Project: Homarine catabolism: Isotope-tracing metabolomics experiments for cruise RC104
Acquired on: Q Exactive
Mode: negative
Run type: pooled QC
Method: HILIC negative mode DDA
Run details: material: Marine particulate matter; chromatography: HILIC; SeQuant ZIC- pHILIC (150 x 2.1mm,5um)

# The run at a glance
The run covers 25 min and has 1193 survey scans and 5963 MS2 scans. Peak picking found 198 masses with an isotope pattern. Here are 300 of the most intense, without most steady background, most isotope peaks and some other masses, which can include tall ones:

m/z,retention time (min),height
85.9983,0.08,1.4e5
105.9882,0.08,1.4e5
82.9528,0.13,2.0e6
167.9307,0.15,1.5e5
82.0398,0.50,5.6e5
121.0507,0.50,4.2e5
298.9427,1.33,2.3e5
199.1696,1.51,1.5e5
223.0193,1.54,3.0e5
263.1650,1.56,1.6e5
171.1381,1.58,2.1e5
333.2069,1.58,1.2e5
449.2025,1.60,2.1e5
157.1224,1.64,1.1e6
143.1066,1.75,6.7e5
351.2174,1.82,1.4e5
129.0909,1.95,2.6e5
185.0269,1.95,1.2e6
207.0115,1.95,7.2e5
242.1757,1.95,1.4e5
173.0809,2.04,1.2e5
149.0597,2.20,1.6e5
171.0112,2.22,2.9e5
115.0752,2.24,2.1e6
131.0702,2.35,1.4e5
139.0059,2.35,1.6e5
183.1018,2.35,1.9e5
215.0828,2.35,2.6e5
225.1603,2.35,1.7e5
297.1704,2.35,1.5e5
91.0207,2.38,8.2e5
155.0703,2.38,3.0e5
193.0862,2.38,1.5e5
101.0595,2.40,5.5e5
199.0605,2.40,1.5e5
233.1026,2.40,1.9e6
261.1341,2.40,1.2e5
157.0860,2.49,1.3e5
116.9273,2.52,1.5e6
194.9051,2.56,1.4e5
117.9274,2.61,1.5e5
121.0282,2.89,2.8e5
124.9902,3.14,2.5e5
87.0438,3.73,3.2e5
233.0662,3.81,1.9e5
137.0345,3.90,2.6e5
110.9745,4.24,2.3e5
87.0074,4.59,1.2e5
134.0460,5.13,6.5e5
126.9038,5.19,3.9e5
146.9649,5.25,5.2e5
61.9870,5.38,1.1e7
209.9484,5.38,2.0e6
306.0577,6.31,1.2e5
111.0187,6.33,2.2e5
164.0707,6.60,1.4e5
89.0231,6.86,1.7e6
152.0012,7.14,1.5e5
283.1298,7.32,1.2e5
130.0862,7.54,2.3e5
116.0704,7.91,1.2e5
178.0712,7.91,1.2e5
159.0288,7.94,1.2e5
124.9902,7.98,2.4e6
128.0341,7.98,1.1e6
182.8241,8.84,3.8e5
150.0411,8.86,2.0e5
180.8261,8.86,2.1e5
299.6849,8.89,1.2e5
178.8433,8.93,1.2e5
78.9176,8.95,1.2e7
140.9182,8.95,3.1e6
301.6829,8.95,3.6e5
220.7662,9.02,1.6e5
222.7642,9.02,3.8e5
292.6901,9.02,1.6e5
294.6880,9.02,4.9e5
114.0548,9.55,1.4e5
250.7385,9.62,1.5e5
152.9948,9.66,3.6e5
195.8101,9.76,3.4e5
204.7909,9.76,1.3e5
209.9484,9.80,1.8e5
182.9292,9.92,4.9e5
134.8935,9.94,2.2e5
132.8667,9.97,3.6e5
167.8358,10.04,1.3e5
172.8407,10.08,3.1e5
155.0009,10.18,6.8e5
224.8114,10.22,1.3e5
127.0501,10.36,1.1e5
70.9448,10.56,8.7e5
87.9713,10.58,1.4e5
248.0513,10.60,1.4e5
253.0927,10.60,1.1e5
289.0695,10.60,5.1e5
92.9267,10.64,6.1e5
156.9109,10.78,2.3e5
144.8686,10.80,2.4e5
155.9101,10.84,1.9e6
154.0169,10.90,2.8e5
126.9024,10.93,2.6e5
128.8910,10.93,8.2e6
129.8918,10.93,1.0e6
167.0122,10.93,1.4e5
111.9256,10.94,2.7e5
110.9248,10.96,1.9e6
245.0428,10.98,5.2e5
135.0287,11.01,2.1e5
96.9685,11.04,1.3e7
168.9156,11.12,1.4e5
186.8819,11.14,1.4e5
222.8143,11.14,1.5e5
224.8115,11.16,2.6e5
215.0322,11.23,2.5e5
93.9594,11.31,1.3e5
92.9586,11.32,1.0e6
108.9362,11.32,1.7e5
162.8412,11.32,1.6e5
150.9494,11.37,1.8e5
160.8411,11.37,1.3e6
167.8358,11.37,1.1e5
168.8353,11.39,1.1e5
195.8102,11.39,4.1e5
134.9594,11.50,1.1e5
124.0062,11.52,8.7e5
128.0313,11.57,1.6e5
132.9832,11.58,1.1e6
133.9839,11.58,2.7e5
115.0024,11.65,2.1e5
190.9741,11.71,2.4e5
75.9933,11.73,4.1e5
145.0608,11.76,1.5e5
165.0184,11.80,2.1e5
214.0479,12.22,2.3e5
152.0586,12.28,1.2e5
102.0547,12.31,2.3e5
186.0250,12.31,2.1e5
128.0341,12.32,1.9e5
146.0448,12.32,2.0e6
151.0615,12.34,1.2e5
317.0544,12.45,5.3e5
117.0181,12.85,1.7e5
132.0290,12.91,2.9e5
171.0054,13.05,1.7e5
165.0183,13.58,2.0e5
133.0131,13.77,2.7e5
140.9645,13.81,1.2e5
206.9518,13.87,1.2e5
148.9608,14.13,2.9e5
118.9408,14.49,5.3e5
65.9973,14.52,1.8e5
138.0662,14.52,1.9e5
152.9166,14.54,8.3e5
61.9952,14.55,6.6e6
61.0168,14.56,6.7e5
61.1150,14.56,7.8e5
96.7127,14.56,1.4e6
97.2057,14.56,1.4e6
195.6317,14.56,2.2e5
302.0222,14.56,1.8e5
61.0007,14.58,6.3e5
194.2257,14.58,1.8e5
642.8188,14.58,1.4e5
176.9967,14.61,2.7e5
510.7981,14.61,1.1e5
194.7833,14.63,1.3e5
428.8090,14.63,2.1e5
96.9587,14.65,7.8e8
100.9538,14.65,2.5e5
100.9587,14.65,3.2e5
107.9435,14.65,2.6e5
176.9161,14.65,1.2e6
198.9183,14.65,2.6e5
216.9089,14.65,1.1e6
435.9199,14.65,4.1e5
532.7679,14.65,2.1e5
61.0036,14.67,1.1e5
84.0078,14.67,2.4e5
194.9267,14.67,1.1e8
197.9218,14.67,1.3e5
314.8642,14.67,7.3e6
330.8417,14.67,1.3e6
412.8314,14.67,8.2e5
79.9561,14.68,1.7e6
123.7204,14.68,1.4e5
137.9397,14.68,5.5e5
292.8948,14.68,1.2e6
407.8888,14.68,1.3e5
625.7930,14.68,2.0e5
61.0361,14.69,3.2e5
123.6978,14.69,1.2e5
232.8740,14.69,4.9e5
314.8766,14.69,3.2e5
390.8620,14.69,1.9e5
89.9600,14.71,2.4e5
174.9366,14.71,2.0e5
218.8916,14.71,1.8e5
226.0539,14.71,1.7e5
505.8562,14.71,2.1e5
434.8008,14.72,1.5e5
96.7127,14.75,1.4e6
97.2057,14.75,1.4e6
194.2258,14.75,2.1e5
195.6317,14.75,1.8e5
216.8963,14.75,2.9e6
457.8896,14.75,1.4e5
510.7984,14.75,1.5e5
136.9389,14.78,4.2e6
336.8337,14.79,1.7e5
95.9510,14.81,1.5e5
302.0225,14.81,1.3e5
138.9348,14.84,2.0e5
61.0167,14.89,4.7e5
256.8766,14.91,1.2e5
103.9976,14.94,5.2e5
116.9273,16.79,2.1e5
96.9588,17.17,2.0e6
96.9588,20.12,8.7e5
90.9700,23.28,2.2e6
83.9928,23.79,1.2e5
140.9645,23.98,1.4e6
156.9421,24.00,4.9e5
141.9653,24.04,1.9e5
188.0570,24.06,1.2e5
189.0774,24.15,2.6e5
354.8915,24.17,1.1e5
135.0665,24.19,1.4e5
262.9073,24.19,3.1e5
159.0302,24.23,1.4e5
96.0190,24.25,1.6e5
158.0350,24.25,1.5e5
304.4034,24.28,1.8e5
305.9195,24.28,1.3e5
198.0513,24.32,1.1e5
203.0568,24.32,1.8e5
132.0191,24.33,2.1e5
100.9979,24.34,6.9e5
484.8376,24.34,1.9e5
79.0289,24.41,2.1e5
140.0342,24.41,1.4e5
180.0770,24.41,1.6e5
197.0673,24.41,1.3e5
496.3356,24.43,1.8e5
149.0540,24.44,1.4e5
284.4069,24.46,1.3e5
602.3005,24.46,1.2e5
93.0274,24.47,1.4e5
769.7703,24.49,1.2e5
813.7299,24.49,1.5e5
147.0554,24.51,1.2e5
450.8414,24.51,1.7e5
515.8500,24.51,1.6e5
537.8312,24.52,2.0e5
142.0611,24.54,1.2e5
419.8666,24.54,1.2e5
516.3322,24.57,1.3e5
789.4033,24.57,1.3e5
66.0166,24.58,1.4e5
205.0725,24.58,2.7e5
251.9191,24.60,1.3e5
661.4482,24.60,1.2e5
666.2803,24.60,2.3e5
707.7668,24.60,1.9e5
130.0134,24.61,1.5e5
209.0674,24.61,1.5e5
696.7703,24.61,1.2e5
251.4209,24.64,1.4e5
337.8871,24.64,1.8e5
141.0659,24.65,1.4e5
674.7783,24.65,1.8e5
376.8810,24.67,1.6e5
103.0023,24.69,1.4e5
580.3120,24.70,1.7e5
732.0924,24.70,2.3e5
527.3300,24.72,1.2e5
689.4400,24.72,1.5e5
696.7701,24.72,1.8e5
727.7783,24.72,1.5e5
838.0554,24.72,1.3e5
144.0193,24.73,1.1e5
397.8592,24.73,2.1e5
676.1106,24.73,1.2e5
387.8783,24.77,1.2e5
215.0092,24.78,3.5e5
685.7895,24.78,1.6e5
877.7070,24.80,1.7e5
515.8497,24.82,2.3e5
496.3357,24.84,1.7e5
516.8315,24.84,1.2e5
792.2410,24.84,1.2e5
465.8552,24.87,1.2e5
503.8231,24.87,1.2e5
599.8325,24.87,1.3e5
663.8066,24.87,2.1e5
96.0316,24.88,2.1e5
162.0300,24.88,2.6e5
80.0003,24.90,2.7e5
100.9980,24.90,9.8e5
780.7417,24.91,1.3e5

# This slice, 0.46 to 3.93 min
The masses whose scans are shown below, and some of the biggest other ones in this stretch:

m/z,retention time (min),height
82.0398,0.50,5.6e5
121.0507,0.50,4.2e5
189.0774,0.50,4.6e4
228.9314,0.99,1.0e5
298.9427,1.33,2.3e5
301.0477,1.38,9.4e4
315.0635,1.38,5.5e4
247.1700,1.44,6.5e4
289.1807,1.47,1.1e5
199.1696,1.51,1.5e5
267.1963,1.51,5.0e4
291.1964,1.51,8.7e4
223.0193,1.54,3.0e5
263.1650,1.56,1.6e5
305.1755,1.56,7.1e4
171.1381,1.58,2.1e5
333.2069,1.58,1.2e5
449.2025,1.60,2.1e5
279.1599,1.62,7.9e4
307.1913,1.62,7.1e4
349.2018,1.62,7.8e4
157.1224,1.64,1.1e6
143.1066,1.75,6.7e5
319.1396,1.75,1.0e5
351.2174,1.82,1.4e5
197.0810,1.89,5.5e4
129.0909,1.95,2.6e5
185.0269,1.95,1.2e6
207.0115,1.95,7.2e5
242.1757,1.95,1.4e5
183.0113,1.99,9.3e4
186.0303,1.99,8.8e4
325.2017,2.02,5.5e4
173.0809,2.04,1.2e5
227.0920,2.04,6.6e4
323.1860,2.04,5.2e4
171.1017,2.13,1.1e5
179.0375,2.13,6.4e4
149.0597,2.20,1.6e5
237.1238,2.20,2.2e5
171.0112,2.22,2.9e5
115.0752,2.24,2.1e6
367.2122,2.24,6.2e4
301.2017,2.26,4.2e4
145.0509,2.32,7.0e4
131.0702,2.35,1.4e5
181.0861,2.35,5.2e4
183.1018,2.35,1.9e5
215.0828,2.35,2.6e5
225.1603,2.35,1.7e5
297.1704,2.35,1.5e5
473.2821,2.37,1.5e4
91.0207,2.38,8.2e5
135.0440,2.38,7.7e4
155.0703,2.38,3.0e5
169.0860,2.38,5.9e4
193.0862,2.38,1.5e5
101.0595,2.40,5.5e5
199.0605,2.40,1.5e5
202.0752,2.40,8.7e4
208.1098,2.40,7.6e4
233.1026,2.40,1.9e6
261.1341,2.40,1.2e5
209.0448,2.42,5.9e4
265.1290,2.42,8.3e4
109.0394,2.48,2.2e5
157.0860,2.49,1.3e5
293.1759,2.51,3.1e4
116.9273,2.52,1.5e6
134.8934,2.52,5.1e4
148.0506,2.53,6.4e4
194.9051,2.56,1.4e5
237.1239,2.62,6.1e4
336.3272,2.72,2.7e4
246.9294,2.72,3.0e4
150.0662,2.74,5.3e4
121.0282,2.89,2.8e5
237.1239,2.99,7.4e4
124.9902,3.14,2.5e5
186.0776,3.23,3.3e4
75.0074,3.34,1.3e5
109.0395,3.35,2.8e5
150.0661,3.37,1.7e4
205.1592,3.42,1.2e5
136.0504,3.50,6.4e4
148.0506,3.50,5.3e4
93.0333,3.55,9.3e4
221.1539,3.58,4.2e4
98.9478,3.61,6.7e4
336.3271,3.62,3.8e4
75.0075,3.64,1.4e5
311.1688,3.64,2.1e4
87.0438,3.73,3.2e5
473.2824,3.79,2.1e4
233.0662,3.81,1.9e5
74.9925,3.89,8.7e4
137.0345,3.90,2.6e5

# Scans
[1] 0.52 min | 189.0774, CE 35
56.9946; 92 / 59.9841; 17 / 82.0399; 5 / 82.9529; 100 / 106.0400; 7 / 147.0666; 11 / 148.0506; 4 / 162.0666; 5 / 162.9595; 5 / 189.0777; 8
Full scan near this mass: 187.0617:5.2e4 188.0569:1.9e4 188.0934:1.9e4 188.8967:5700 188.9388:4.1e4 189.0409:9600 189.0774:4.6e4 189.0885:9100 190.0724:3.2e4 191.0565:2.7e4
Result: Tentative composition C8H13O5-. Some main peaks are unassigned, so the spectrum may be mixed. The spectrum may be mixed.

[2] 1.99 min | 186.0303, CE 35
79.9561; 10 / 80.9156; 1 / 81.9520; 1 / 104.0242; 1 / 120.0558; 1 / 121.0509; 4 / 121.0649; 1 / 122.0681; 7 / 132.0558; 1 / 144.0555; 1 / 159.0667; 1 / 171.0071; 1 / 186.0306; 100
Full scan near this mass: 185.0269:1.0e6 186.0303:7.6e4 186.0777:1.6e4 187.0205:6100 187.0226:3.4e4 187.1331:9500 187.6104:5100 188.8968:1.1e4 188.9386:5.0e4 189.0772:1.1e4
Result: By mass alone: 121.0509 C4H9O4-. Formula: undetermined. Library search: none.

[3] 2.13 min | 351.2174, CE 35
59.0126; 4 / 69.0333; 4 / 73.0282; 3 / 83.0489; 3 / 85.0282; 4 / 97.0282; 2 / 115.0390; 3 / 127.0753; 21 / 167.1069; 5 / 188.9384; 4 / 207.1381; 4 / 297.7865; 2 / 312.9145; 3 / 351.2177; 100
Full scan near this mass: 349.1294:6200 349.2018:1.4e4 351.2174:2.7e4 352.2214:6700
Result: Ion C20H31O5-, likely [M-H]- of C20H32O5; structure open.

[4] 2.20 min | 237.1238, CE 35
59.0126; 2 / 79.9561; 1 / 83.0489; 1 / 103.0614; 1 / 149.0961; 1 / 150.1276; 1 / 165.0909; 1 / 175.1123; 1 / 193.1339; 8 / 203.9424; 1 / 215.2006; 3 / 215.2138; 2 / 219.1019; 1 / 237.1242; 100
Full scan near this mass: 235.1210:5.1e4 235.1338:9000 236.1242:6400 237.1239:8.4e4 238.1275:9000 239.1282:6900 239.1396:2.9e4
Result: Composition C12H17N2O3-; not identified further. This scan alone may not settle the call.

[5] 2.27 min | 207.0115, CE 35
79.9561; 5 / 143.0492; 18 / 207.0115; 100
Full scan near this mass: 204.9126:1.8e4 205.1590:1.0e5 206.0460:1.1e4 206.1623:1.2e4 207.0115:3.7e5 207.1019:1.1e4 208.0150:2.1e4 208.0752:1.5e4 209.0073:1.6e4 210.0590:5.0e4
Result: Tentative composition C10H7O3S-. This scan alone may not settle the call.

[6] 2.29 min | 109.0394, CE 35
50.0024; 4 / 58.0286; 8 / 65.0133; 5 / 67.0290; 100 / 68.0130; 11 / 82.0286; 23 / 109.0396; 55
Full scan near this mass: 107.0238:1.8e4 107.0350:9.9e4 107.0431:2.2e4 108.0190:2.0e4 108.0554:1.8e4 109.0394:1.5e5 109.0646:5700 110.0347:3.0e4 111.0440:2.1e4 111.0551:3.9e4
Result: Neutral losses: HCN to 82.0286, C2H2O to 67.0290. Formula: undetermined. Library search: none.

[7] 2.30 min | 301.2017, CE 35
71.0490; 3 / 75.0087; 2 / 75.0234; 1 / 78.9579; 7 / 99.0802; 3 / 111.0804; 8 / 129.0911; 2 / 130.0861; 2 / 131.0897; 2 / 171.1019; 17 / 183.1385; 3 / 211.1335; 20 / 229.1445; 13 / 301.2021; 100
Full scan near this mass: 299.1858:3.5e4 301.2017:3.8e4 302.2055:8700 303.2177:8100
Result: Ion C16H29O5-, likely [M-H]- of C16H30O5; structure open.

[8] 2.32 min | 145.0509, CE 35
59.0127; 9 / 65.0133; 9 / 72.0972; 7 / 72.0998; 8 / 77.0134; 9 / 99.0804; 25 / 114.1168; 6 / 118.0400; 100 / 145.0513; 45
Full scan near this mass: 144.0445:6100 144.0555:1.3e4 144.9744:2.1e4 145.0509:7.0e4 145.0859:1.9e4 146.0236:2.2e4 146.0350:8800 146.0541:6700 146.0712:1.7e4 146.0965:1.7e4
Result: Tentative composition C6H9O4-. This scan alone may not settle the call. Some main peaks are unassigned, so the spectrum may be mixed.

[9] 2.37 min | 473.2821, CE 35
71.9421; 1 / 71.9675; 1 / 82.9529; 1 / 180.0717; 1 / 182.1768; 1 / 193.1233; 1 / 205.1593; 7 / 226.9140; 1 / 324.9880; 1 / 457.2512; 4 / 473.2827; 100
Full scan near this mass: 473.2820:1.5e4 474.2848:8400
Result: Tentative composition C28H42O4P-. This scan alone may not settle the call.

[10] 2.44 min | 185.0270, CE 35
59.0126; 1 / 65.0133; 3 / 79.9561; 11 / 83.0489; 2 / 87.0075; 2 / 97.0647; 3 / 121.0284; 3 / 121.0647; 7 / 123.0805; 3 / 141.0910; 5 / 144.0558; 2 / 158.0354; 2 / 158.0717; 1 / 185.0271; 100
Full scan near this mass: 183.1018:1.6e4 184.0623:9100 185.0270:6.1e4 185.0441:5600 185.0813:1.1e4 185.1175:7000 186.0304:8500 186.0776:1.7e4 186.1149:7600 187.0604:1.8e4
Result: Tentative composition C8H9O3S-. This scan alone may not settle the call.

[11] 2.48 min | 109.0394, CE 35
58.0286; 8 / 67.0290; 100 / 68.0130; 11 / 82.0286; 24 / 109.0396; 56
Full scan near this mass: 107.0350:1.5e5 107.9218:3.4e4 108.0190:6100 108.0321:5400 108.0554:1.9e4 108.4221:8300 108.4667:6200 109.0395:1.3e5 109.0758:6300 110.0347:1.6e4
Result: Neutral losses: HCN to 82.0286, C2H2O to 67.0290. Formula: undetermined. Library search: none.

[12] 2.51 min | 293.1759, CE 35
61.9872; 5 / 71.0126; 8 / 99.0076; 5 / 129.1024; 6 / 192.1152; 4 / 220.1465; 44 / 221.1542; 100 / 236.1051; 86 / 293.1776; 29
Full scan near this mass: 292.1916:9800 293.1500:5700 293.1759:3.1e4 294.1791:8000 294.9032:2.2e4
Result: Ion C17H25O4-, likely [M-H]- of C17H26O4; structure open. Estimated probability 0.97.
Peak assignments: m/z 293.1776 precursor; m/z 236.1051 C13H16O4-•; m/z 220.1465 C14H20O2-•
Structure candidates for C17H26O4 [M-H]-, most likely first: CC(C)(C)C1=CC(O)(CCC(=O)O)C=C(C(C)(C)C)C1=O (31%); CCOC(=O)C1=CC(O)(C(C)(C)C)C(=O)C(C(C)(C)C)=C1 (4%); (3,5-ditert-butyl-4-hydroxyphenyl) 3-hydroxypropanoate, CC(C)(C)c1cc(OC(=O)CCO)cc(C(C)(C)C)c1O (4%); none of these (61%)

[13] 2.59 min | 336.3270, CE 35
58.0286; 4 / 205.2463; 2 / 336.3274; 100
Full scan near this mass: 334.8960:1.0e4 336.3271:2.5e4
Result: Tentative composition C22H42NO-. This scan alone may not settle the call.

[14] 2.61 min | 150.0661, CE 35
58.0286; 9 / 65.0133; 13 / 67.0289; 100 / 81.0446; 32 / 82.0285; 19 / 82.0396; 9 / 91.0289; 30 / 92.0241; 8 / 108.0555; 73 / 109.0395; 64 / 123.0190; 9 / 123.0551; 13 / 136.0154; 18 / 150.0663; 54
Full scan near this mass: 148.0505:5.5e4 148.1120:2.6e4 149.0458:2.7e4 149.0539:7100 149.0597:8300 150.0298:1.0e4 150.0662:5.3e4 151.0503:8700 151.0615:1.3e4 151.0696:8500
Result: Neutral losses: HCN to 123.0551, C2H2O to 108.0555. Formula: undetermined. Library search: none.

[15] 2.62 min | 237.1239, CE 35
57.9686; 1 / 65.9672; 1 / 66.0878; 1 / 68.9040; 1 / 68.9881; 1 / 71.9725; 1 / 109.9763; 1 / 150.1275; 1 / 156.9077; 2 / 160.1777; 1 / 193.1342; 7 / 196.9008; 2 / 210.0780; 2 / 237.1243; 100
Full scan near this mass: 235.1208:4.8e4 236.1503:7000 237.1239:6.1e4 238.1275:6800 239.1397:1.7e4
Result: Composition C12H17N2O3-; not identified further. This scan alone may not settle the call.

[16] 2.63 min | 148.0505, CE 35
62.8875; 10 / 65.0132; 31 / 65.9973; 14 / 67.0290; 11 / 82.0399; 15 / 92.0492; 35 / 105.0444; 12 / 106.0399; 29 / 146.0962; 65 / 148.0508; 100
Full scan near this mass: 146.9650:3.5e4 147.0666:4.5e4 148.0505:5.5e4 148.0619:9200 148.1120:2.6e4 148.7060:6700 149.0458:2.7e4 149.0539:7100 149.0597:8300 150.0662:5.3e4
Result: Neutral losses: C2H2O to 106.0399, HNCO to 105.0444. Formula: undetermined. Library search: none.

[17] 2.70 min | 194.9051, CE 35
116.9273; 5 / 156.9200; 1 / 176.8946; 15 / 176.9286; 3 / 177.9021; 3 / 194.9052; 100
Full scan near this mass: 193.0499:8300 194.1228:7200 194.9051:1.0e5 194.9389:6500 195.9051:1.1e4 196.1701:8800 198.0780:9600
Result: Likely inorganic or metal-containing ion. Estimated probability 0.80.

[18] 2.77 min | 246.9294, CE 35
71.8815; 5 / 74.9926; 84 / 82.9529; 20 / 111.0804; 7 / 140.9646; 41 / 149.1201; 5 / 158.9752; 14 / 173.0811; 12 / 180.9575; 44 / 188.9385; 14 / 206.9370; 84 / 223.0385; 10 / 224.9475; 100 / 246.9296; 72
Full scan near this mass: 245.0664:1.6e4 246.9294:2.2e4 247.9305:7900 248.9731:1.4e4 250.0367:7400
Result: Likely inorganic or metal-containing ion. Estimated probability 0.80.

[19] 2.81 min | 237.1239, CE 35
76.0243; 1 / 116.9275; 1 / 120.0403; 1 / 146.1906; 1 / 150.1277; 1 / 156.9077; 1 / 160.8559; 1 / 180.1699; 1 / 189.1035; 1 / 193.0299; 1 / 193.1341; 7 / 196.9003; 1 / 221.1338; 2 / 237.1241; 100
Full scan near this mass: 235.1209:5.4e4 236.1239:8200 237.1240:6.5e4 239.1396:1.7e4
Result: Composition C12H17N2O3-; not identified further. This scan alone may not settle the call.

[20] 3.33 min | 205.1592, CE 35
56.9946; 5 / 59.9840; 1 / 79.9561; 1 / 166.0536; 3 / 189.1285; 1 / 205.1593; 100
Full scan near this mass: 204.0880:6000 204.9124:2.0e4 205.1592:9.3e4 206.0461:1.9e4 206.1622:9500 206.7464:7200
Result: Tentative composition C14H21O-. Possibly formed in the source.

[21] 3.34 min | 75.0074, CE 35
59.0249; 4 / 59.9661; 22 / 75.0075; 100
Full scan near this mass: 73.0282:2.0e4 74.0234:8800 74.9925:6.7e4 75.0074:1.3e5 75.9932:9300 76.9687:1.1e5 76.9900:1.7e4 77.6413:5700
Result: Likely inorganic or metal-containing ion. This scan alone may not settle the call. Estimated probability 0.78.

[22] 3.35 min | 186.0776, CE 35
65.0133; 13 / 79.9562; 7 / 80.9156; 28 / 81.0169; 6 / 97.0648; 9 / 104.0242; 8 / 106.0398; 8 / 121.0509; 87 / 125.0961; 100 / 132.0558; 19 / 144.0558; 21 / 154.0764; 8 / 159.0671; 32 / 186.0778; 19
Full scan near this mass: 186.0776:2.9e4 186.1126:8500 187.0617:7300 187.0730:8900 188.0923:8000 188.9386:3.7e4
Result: Neutral losses: HCN to 159.0671. By mass alone: 159.0671 C7H11O4-. Formula: undetermined. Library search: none.

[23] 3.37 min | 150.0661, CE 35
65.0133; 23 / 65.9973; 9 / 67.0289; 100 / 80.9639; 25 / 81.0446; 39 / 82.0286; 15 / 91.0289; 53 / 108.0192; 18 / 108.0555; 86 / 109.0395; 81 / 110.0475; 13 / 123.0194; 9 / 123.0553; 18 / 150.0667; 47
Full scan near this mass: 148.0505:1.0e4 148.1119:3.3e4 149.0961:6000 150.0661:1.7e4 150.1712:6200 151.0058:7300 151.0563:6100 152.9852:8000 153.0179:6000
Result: Neutral losses: HCN to 123.0553, C2H2O to 108.0555, C3H6 to 108.0192. Formula: undetermined. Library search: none.

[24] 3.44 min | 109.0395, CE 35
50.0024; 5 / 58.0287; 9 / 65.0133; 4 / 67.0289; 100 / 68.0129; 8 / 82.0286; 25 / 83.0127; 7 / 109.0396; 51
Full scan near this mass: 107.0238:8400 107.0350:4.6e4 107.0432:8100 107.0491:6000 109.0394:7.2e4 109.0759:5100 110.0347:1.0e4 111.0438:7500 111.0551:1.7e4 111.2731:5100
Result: Neutral losses: HCN to 82.0286, C2H2O to 67.0289. Formula: undetermined. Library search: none.

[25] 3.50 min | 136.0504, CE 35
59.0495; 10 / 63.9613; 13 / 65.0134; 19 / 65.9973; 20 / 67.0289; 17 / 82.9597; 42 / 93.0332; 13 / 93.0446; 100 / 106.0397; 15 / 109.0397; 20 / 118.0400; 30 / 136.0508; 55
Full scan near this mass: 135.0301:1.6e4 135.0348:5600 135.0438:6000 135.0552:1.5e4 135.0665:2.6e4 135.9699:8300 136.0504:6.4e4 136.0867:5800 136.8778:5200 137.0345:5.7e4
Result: Neutral losses: H2O to 118.0400, HCN to 109.0397, CH2O to 106.0397, HNCO to 93.0446. Formula: undetermined. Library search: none.

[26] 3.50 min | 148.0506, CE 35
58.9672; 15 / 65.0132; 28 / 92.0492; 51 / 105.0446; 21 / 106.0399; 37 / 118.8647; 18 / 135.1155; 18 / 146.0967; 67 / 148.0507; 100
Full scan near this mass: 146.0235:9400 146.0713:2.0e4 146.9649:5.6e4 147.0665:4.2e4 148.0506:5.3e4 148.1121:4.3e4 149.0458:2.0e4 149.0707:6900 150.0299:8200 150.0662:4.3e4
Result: Neutral losses: C2H2O to 106.0399, HNCO to 105.0446. Formula: undetermined. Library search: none.

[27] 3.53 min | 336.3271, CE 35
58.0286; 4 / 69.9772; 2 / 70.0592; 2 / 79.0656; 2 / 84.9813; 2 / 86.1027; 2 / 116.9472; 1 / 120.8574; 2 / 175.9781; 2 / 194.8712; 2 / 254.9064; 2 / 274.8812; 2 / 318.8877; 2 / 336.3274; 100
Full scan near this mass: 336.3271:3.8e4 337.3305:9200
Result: Composition C22H42NO-; not identified further. This scan alone may not settle the call.

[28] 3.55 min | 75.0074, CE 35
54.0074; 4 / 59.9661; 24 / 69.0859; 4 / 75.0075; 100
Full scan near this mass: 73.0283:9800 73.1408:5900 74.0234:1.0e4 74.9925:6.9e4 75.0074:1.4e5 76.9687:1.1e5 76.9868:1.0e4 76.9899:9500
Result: Likely inorganic or metal-containing ion. This scan alone may not settle the call. Estimated probability 0.78.

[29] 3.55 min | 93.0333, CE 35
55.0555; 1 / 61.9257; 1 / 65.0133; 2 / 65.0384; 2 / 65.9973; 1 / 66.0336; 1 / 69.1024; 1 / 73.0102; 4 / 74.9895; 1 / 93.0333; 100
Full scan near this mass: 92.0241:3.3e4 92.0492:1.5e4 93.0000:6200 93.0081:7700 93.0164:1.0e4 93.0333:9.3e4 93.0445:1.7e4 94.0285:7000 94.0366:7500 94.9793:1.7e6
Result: Neutral losses: CO to 65.0384. Formula: undetermined. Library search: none.

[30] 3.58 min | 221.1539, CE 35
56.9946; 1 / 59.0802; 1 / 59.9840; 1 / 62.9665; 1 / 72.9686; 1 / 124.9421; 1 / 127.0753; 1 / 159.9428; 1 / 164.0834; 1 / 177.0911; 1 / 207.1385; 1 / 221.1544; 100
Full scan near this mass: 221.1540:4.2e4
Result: Tentative composition C14H21O2-. This scan alone may not settle the call.

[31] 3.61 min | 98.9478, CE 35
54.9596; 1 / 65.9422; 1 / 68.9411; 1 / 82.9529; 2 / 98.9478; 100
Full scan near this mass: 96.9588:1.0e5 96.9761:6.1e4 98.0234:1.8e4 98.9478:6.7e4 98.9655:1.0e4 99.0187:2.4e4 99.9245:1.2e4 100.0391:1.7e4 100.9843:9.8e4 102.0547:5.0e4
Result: Likely inorganic or metal-containing ion. Estimated probability 0.65.

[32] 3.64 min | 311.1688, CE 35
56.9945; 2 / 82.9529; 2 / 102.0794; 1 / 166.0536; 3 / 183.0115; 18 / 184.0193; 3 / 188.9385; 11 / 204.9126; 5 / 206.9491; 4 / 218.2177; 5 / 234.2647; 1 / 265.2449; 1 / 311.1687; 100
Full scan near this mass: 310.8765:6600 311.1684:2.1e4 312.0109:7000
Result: Ion C17H27O3S-, likely [M-H]- of C17H28O3S; structure open.

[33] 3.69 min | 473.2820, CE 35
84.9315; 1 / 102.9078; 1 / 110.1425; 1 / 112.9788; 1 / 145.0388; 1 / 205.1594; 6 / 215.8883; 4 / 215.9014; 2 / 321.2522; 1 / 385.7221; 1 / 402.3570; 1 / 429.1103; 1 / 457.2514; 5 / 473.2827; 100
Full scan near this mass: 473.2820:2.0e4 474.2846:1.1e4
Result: Tentative composition C28H42O4P-. This scan alone may not settle the call. Estimated probability 0.76.
Peak assignments: m/z 473.2827 precursor; m/z 457.2514 C27H38O4P-; m/z 205.1594 C14H21O-
Structure candidates for C28H43O4P [M-H]-, most likely first: bis(3,5-ditert-butyl-4-hydroxyphenyl)phosphinic acid, CC(C)(C)c1cc(P(=O)(O)c2cc(C(C)(C)C)c(O)c(C(C)(C)C)c2)cc(C(C)(C)C)c1O (23%); bis(2,4-ditert-butylphenyl) hydrogen phosphate, CC(C)(C)c1ccc(OP(=O)(O)Oc2ccc(C(C)(C)C)cc2C(C)(C)C)c(C(C)(C)C)c1 (10%); CC(C)(C)CC(C)(C)c1ccc(OP(=O)(O)Oc2ccc(C(C)(C)CC(C)(C)C)cc2)cc1 (4%); none of these (63%)

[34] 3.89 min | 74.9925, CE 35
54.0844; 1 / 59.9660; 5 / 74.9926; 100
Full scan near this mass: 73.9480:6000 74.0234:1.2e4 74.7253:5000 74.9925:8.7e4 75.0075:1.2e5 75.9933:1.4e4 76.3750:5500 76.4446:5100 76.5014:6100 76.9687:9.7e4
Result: Likely inorganic or metal-containing ion. This scan alone may not settle the call. Estimated probability 0.78. The spectrum may be mixed.

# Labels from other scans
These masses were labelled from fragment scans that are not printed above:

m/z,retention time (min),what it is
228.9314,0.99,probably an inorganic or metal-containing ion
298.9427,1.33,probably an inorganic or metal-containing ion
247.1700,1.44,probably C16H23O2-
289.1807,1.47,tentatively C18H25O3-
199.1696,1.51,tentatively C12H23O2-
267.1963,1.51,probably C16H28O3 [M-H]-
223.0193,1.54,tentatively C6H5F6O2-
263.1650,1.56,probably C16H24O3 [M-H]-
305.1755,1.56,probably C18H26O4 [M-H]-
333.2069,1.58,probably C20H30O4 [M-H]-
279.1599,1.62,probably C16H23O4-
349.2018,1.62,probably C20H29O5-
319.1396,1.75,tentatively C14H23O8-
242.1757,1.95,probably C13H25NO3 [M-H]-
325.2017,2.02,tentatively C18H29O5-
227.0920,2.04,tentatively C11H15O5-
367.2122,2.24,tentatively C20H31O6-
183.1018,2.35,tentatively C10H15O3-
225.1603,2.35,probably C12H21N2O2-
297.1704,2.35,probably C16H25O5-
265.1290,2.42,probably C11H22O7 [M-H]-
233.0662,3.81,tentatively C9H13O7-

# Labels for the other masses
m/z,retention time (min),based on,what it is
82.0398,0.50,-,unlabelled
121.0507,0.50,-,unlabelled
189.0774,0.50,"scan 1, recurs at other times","tentatively C8H13O5- (the spectrum may be mixed) (perhaps background, or a peak's tail)"
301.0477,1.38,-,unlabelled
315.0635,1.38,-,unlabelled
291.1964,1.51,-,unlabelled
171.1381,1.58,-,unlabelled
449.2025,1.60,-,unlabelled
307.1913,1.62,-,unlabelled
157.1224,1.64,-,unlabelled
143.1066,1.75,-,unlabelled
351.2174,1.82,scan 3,probably C20H32O5 [M-H]-
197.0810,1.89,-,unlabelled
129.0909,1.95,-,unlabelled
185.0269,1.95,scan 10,tentatively C8H9O3S-
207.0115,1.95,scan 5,tentatively C10H7O3S-
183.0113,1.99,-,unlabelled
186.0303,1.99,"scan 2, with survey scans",probably an isotope peak of 185.0269
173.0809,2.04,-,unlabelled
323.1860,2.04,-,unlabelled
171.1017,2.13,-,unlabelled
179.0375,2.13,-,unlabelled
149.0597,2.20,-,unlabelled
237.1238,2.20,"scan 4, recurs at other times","probably C12H17N2O3- (perhaps background, or a peak's tail)"
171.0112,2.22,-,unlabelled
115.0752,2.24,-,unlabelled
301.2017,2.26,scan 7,probably C16H30O5 [M-H]-
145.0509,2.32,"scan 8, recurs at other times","tentatively C6H9O4- (the spectrum may be mixed) (perhaps background, or a peak's tail)"
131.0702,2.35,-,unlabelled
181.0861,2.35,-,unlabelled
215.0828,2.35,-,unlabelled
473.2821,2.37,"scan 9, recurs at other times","tentatively C28H42O4P- (perhaps background, or a peak's tail)"
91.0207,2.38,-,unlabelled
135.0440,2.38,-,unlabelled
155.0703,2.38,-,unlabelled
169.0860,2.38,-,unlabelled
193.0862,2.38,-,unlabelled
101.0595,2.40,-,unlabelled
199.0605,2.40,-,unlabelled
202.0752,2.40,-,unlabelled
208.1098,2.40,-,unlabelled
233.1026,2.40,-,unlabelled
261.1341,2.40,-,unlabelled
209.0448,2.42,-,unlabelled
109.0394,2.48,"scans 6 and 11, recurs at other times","unlabelled (perhaps background, or a peak's tail)"
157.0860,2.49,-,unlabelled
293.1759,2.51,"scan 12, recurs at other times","probably C17H26O4 [M-H]- (perhaps background, or a peak's tail)"
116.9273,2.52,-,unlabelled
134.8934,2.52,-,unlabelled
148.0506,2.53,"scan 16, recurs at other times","unlabelled (perhaps background, or a peak's tail)"
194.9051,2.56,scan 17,probably an inorganic or metal-containing ion
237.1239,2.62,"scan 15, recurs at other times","probably C12H17N2O3- (perhaps background, or a peak's tail)"
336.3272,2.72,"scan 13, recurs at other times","tentatively C22H42NO- (perhaps background, or a peak's tail)"
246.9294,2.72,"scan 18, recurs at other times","probably an inorganic or metal-containing ion (perhaps background, or a peak's tail)"
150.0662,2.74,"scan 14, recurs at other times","unlabelled (perhaps background, or a peak's tail)"
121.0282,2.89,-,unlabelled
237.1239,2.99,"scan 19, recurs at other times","probably C12H17N2O3- (perhaps background, or a peak's tail)"
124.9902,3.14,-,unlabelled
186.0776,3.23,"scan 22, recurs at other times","unlabelled (perhaps background, or a peak's tail)"
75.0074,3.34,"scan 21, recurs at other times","probably an inorganic or metal-containing ion (perhaps background, or a peak's tail)"
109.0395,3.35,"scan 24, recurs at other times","unlabelled (perhaps background, or a peak's tail)"
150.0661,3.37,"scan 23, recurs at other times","unlabelled (perhaps background, or a peak's tail)"
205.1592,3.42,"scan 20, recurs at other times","tentatively C14H21O- (perhaps background, or a peak's tail)"
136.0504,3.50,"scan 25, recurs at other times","unlabelled (perhaps background, or a peak's tail)"
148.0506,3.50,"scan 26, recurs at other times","unlabelled (perhaps background, or a peak's tail)"
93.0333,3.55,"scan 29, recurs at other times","unlabelled (perhaps background, or a peak's tail)"
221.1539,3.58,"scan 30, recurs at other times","tentatively C14H21O2- (perhaps background, or a peak's tail)"
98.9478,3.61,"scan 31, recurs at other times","probably an inorganic or metal-containing ion (perhaps background, or a peak's tail)"
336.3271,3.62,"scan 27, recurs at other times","probably C22H42NO- (perhaps background, or a peak's tail)"
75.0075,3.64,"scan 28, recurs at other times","probably an inorganic or metal-containing ion (perhaps background, or a peak's tail)"
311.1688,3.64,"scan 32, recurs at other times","probably C17H28O3S [M-H]- (perhaps background, or a peak's tail)"
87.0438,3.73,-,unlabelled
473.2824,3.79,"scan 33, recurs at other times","tentatively C28H42O4P- (perhaps background, or a peak's tail)"
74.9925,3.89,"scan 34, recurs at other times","probably an inorganic or metal-containing ion (perhaps background, or a peak's tail)"
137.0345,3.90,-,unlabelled